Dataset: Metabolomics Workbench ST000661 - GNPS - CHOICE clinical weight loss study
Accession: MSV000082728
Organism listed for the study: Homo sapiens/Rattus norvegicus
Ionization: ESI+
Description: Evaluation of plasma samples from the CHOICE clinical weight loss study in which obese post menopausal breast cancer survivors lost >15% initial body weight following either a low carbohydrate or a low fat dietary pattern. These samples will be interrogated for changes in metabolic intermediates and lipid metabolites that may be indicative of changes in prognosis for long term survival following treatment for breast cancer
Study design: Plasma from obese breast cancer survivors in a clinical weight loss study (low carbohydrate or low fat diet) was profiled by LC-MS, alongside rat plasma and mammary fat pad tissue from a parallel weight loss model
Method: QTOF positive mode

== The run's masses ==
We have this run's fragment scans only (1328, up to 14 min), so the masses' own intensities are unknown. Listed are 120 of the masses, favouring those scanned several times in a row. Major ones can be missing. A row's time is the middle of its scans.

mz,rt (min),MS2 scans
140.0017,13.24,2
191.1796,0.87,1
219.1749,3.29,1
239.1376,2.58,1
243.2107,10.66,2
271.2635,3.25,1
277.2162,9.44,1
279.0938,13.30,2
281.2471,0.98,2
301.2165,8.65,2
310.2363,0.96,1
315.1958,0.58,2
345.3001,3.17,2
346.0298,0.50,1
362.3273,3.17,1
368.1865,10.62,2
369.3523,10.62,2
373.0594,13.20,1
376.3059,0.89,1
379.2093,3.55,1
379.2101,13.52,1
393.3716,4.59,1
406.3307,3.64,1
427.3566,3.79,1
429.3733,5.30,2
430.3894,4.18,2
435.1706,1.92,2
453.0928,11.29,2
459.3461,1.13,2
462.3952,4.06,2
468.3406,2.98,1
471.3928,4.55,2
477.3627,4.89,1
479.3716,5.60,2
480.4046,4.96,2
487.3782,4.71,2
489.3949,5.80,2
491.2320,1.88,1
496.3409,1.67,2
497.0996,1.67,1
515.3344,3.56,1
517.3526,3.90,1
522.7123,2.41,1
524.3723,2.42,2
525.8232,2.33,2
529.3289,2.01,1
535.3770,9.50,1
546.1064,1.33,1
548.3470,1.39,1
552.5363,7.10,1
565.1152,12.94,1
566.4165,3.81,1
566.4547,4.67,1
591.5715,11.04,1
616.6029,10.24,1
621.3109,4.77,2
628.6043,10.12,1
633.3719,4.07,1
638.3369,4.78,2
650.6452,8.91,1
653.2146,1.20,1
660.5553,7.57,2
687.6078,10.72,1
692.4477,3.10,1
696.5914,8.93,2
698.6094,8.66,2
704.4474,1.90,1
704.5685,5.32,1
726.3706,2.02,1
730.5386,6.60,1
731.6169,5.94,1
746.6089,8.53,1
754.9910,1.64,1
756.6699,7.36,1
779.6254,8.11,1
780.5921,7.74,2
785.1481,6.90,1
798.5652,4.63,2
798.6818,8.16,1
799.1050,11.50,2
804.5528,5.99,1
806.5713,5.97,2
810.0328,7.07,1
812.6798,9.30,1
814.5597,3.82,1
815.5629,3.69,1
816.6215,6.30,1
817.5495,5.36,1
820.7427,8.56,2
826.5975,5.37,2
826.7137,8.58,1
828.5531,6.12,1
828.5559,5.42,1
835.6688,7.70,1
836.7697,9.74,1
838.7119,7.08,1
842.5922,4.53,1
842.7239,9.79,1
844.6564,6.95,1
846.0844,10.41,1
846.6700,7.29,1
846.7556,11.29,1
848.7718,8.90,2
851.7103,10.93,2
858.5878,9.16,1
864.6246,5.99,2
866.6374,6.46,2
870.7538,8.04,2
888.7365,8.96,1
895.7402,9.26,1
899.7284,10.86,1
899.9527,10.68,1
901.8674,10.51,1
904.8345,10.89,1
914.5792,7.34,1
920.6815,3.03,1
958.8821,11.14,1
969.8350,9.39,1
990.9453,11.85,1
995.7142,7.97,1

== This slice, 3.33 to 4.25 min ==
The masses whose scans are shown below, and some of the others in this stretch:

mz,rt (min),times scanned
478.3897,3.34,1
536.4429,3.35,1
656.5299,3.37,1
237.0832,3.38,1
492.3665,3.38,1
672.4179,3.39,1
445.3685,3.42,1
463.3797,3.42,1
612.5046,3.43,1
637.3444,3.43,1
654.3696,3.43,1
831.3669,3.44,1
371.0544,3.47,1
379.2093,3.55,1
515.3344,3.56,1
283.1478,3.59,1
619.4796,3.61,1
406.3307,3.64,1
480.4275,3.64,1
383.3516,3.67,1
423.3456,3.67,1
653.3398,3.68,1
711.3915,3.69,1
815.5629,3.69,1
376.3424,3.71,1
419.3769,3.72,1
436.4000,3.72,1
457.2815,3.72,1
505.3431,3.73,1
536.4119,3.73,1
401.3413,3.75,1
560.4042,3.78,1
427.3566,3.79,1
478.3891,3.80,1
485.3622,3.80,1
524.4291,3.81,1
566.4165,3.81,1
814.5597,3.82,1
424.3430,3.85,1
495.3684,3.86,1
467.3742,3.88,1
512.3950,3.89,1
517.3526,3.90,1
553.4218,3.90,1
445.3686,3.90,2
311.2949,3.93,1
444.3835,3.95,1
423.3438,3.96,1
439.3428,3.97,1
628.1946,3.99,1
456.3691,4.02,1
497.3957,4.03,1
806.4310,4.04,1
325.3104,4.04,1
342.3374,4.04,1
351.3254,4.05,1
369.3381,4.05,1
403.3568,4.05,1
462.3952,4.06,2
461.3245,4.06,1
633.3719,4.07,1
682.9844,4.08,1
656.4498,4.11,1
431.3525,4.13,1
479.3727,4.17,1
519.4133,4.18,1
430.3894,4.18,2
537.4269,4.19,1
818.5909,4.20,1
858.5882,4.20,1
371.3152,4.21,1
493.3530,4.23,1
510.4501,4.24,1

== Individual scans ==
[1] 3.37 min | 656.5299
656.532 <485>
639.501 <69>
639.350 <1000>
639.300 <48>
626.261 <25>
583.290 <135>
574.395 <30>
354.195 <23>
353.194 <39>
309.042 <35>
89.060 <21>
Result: Best ion formula, uncertain: C34H74NO10+. Much of the strong signal is not assigned to this ion.

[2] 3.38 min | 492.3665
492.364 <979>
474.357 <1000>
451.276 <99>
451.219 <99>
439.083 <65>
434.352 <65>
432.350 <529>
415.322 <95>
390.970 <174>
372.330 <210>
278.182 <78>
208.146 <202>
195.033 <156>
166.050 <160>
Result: Mass differences fit H2O to 474.357. Tentative formulas, best first: C29H50NO5+ 0.77. Top candidate: [M+H]+ of C29H49NO5. Under C29H50NO5+: fragments: 474.357 C29H48NO4+, 432.350 C27H46NO3+, 415.322 C27H43O3+, 166.050 C8H8NO3+.

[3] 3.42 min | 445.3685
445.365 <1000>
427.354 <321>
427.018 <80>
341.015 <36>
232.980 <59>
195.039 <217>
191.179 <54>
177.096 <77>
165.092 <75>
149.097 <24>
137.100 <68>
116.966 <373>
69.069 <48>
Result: Composition C29H49O3+; not identified further. A better scan would help confirm this.

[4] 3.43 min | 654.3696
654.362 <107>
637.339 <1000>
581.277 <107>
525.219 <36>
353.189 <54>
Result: Unknown.

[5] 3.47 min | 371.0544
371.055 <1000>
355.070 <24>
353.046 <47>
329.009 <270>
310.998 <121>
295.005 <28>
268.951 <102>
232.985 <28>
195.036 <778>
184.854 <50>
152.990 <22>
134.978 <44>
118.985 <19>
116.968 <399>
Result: Reads as metal adduct ion.

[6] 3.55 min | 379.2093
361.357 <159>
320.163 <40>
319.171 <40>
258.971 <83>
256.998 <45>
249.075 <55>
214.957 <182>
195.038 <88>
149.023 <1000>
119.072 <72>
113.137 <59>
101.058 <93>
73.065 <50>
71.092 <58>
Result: Best ion formula, uncertain: C21H31O6+. Likely class: Benzene and substituted derivatives.
Annotated peaks: 249.075 C13H13O5+ (loss of C8H18O); 149.023 C8H5O3+; 73.065 C4H9O+

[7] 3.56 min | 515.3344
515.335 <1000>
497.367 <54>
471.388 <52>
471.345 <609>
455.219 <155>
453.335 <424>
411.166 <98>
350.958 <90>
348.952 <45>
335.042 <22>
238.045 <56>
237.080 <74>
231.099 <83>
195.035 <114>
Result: Best ion formula, uncertain: C29H48NaO6+. A better scan would help confirm this.
Annotated peaks: 515.335 C29H48NaO6+ (precursor); 471.345 C28H48NaO4+ (loss of CO2); 453.335 C28H46NaO3+ (loss of CH2O3); 231.099 C12H16NaO3+

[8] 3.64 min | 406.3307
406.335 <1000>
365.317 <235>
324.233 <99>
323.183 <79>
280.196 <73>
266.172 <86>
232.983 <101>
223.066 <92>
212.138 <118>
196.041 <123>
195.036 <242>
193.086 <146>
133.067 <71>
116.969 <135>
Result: No annotation.

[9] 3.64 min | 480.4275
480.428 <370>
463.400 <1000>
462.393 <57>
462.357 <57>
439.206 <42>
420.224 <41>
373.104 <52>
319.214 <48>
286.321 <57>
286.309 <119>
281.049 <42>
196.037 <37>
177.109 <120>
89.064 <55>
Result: [M+NH4]+ of C26H54O6; a weak lead is 2-[2-[2-[2-(2-hexadecoxyethoxy)ethoxy]ethoxy]ethoxy]ethanol, CCCCCCCCCCCCCCCCOCCOCCOCCOCCOCCO or something close to it.
Annotated peaks: 480.428 C26H58NO6+ (precursor); 463.400 C26H55O6+ (loss of NH3); 286.309 C18H40NO+ (loss of C8H18O5)

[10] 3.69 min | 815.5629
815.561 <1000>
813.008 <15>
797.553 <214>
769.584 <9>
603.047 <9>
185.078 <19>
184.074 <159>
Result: Likely the lipid PC 36:4;O2 (C44H80NO10P, [M+H]+). What was isolated is the M+1 isotope of that ion.

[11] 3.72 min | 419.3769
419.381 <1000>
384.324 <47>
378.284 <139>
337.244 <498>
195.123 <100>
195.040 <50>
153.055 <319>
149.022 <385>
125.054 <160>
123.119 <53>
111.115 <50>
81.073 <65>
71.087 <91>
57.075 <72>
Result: Fragments with one fitting formula: 153.055 C8H9O3+, 71.087 C5H11+.

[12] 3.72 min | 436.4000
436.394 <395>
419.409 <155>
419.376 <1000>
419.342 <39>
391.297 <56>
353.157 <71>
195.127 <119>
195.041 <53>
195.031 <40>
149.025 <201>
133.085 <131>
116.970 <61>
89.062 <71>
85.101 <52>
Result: Best ion formula, uncertain: C24H54NO5+. A better scan would help confirm this.

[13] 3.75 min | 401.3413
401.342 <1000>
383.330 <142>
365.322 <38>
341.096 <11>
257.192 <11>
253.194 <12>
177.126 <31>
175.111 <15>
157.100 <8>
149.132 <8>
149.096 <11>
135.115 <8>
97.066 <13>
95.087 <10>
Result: [M+H]+ of C27H44O2; probably 7-alpha-hydroxy-4-cholesten-3-one, CC(C)CCCC(C)C1CCC2C3C(O)CC4=CC(=O)CCC4(C)C3CCC12C or a near isomer. Likely class: Steroids and steroid derivatives.
Annotated peaks: 401.342 C27H45O2+ (precursor); 383.330 C27H43O+ (loss of H2O); 365.322 C27H41+ (loss of 2 H2O); 177.126 C12H17O+; 175.111 C12H15O+; 149.132 C11H17+; 149.096 C10H13O+
Ranked candidates for C27H44O2 [M+H]+: 7-alpha-hydroxy-4-cholesten-3-one, CC(C)CCCC(C)C1CCC2C3C(O)CC4=CC(=O)CCC4(C)C3CCC12C: 0.39; CC(C)CCCC(C)C1CCC2C3C(O)CC4=CCC(=O)CC4(C)C3CCC12C: 0.12; CC(C)CCCC(C)C1CC(O)C2C3CC=C4CC(=O)CCC4(C)C3CCC12C: 0.10; 7-Dehydrocholesterol 5,6-oxide, CC(C)CCCC(C)C1CCC2C3=CC4OC45CC(O)CCC5(C)C3CCC21C: 0.06; CC(C)CCCC(C)C1CC(O)C2C3=CC(=O)C4CCCCC4(C)C3CCC12C: 0.05; something else: 0.28

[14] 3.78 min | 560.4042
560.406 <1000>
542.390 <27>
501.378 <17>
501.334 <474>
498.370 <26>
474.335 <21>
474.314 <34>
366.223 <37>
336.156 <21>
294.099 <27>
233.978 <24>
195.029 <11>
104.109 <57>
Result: Tentatively the lipid LPC O-20:0 (C28H60NO6P, [M+Na]+). This ion alone may not settle the call.
Annotated peaks: 560.406 C28H60NNaO6P+ (precursor); 501.334 C25H51NaO6P+ (loss of C3H9N); 336.156 C12H28NNaO6P+

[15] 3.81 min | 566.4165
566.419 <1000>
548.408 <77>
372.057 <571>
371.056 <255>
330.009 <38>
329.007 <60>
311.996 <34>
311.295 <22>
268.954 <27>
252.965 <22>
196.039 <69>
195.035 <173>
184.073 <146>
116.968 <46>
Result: Best ion formula, uncertain: C29H61NO7P+.

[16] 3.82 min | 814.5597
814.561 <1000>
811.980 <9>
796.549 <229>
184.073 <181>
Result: Likely the lipid PC 36:4;O2 (C44H80NO10P, [M+H]+).
Annotated peaks: 814.561 C44H81NO10P+ (precursor); 796.549 C44H79NO9P+ (loss of H2O); 184.073 C5H15NO4P+

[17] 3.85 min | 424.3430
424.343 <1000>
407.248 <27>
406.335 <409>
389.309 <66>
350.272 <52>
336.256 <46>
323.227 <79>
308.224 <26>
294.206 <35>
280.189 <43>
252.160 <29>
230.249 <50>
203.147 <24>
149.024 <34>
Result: Best ion formula, uncertain: C25H46NO4+.

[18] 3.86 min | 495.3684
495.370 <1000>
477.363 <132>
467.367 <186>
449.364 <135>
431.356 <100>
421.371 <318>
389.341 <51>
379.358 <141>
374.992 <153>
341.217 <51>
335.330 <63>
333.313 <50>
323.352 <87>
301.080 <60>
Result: Best ion formula, uncertain: C29H51O6+. This ion alone may not settle the call.

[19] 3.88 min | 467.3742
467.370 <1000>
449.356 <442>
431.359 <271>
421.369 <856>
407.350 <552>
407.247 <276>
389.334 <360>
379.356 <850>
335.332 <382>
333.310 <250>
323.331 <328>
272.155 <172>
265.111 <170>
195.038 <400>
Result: Mass differences fit CH2O2 to 421.369, C5H8O4 to 335.332. Tentative formulas, best first: C28H51O5+ 0.63. Top candidate: [M+H]+ of C28H50O5. Under C28H51O5+: assigned product ions: 421.369 C27H49O3+, 407.350 C26H47O3+, 379.356 C25H47O2+, 335.332 C23H43O+, 323.331 C22H43O+.

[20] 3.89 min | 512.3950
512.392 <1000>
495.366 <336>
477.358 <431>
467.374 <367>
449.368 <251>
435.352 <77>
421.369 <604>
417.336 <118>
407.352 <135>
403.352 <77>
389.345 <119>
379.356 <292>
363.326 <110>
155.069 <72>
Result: C29H54NO6+; most likely C29H50O6 as [M+NH4]+. No structure assigned.
Annotated peaks: 512.392 C29H54NO6+ (precursor); 495.366 C29H51O6+ (loss of NH3); 477.358 C29H49O5+ (loss of H2O + NH3); 467.374 C28H51O5+ (loss of CH3NO); 421.369 C27H49O3+ (loss of C2H5NO3); 417.336 C27H45O3+; 407.352 C26H47O3+ (loss of C3H7NO3); 379.356 C25H47O2+ (loss of C4H7NO4); 363.326 C24H43O2+ (loss of C5H11NO4)

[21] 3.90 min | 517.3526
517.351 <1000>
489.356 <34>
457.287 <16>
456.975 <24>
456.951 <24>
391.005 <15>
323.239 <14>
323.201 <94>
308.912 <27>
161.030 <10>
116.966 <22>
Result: Appears at about the same time as scan 20, and the two masses fit one molecule, C29H50O6, as [M+NH4]+ there and [M+Na]+ here. The ion is then C29H50NaO6+.

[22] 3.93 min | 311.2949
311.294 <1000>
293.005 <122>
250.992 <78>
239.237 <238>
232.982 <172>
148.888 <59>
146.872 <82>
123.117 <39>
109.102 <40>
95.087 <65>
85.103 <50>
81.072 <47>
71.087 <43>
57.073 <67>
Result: Composition C20H39O2+; not identified further. A better scan would help confirm this.

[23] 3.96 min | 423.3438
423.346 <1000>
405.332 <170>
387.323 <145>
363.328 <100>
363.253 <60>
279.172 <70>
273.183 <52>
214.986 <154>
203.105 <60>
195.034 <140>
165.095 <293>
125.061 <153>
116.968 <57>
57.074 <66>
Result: Mass differences fit H2O to 405.332, 2 H2O to 387.323. Fragments with one fitting formula: 125.061 C7H9O2+.

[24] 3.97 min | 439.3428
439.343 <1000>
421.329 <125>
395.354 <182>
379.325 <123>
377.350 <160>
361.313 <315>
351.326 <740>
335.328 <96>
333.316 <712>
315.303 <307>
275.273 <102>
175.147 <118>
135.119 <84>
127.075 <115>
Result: Best ion formula, uncertain: C26H47O5+. A better scan would help confirm this.
Annotated peaks: 439.343 C26H47O5+ (precursor); 395.354 C25H47O3+ (loss of CO2); 351.326 C23H43O2+ (loss of C3H4O3); 333.316 C23H41O+ (loss of C3H6O4); 275.273 C20H35+ (loss of C6H12O5); 127.075 C7H11O2+

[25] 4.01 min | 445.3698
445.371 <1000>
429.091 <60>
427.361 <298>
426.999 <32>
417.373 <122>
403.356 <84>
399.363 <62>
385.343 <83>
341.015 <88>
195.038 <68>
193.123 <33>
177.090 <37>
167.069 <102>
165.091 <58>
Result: Composition C29H49O3+; not identified further. A better scan would help confirm this.

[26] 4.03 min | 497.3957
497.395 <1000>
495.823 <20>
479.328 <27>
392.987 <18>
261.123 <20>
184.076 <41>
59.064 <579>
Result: Composition C28H53N2O5+; not identified further. This ion alone may not settle the call.

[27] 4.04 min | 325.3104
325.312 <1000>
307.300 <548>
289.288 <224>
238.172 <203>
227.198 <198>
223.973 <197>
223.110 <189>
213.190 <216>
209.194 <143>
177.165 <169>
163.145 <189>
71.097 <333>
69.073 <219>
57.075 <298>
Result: Tentatively the lipid FA 21:1 (C21H40O2, [M+H]+).

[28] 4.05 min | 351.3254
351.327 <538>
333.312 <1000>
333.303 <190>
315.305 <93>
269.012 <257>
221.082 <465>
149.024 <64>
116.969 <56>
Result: Best ion formula, uncertain: C23H43O2+. A better scan would help confirm this.

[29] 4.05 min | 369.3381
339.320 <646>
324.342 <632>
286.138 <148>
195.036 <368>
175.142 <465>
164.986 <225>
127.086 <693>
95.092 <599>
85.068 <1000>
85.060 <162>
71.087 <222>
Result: Best ion formula, uncertain: C23H45O3+. A better scan would help confirm this.

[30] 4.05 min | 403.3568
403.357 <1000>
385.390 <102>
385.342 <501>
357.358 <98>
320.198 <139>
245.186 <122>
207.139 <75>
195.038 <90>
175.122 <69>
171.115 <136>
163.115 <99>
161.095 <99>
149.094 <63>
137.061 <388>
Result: Composition C27H47O2+; not identified further. A better scan would help confirm this.

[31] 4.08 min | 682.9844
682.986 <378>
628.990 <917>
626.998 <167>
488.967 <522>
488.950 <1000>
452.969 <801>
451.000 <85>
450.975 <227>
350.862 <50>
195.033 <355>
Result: Reads as inorganic or metal-containing ion.

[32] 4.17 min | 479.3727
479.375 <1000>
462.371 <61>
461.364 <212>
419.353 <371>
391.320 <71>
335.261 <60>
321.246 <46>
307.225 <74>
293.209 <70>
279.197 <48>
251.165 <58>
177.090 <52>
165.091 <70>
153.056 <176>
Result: C29H51O5+; most likely C29H50O5 as [M+H]+. No structure assigned.
Annotated peaks: 479.375 C29H51O5+ (precursor); 462.371 C29H50O4+•; 461.364 C29H49O4+ (loss of H2O); 419.353 C27H47O3+ (loss of C2H4O2); 391.320 C25H43O3+ (loss of C4H8O2); 279.197 C17H27O3+; 251.165 C15H23O3+; 177.090 C11H13O2+; 165.091 C10H13O2+; 153.056 C8H9O3+

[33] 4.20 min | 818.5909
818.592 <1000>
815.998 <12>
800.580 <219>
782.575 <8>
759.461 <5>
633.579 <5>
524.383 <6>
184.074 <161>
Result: C44H85NO10P+; most likely C44H84NO10P as [M+H]+. No structure assigned. Likely class: Glycerophospholipids. A better scan would help confirm this.
Annotated peaks: 818.592 C44H85NO10P+ (precursor); 800.580 C44H83NO9P+ (loss of H2O); 184.074 C5H15NO4P+

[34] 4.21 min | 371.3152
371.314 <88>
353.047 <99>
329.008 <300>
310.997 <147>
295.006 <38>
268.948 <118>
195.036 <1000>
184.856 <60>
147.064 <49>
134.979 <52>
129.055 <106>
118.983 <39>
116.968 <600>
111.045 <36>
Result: Best ion formula, uncertain: C22H43O4+. A better scan would help confirm this. Much of the strong signal is not assigned to this ion.

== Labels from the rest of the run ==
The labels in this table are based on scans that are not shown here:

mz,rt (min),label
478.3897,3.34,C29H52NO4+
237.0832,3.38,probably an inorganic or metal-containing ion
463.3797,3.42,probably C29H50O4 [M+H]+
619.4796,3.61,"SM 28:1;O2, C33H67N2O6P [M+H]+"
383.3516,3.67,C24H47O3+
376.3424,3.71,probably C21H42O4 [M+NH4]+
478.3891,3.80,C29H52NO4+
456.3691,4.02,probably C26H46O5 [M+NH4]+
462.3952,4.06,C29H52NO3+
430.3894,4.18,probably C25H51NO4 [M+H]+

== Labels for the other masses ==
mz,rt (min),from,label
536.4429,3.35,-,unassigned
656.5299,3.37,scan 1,tentatively C34H74NO10+ (the spectrum may be mixed)
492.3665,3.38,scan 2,unassigned
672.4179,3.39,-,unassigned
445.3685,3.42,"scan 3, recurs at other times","probably C29H49O3+ (perhaps background, or a peak's tail)"
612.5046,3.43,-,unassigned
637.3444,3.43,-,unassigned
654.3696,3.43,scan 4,unassigned
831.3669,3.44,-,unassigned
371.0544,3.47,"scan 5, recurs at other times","probably a metal adduct ion (perhaps background, or a peak's tail)"
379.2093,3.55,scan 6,tentatively C21H31O6+
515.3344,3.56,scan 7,tentatively C29H48NaO6+
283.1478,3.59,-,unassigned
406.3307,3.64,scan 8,unassigned
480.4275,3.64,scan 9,"tentatively 2-[2-[2-[2-(2-hexadecoxyethoxy)ethoxy]ethoxy]ethoxy]ethanol or an isomer, C26H54O6 [M+NH4]+, usually a lab contaminant"
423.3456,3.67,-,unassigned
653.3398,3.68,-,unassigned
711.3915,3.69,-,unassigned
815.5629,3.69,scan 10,perhaps an isotope peak of C44H81NO10P+
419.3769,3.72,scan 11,unassigned
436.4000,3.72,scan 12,tentatively C24H54NO5+
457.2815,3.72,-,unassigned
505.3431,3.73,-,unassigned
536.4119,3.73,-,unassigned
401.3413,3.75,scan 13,"likely 7-alpha-hydroxy-4-cholesten-3-one or an isomer, C27H44O2 [M+H]+"
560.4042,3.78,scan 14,"tentatively LPC O-20:0, C28H60NO6P [M+Na]+"
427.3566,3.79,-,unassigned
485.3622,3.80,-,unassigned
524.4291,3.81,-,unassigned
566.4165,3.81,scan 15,tentatively C29H61NO7P+
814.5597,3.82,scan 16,"likely PC 36:4;O2, C44H80NO10P [M+H]+"
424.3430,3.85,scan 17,tentatively C25H46NO4+
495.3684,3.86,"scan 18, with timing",probably [M+H]+ of the molecule that gives 512.3950 (C29H50O6)
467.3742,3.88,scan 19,unassigned
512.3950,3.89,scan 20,probably C29H50O6 [M+NH4]+
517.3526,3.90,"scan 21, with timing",probably [M+Na]+ of the molecule that gives 512.3950 (C29H50O6)
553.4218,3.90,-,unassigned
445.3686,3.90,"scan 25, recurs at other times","probably C29H49O3+ (perhaps background, or a peak's tail)"
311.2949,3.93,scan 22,probably C20H39O2+
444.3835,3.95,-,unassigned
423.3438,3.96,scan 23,unassigned
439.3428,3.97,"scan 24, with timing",probably [M+H]+ of the molecule that gives 456.3691 (C26H46O5)
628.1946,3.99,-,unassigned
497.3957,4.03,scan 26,probably C28H53N2O5+
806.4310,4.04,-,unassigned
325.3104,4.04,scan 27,"tentatively FA 21:1, C21H40O2 [M+H]+"
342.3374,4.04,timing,probably [M+NH4]+ of the molecule that gives 325.3104 (tentatively FA 21:1)
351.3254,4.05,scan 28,tentatively C23H43O2+
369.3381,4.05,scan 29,tentatively C23H45O3+
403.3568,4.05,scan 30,probably C27H47O2+
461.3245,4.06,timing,probably [M+Na]+ of the molecule that gives 456.3691 (C26H46O5)
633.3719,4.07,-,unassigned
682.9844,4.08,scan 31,probably an inorganic or metal-containing ion
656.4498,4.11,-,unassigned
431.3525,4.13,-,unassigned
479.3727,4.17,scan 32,probably C29H50O5 [M+H]+
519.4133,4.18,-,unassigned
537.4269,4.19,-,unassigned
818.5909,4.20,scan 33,probably C44H84NO10P [M+H]+
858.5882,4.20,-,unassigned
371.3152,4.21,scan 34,tentatively C22H43O4+ (the spectrum may be mixed)
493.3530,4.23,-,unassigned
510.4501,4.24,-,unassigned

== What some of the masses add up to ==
- At 3.89 min, 3 masses probably come from one molecule, C29H50O6: 512.3950 [M+NH4]+, 495.3684 [M+H]+ and 517.3526 [M+Na]+.
- At 4.02 min, 3 masses probably come from one molecule, C26H46O5: 456.3691 [M+NH4]+, 439.3428 [M+H]+ and 461.3245 [M+Na]+.
- At 4.04 min, 2 masses probably come from one molecule, tentatively FA 21:1 (C21H40O2): 325.3104 [M+H]+ and 342.3374 [M+NH4]+.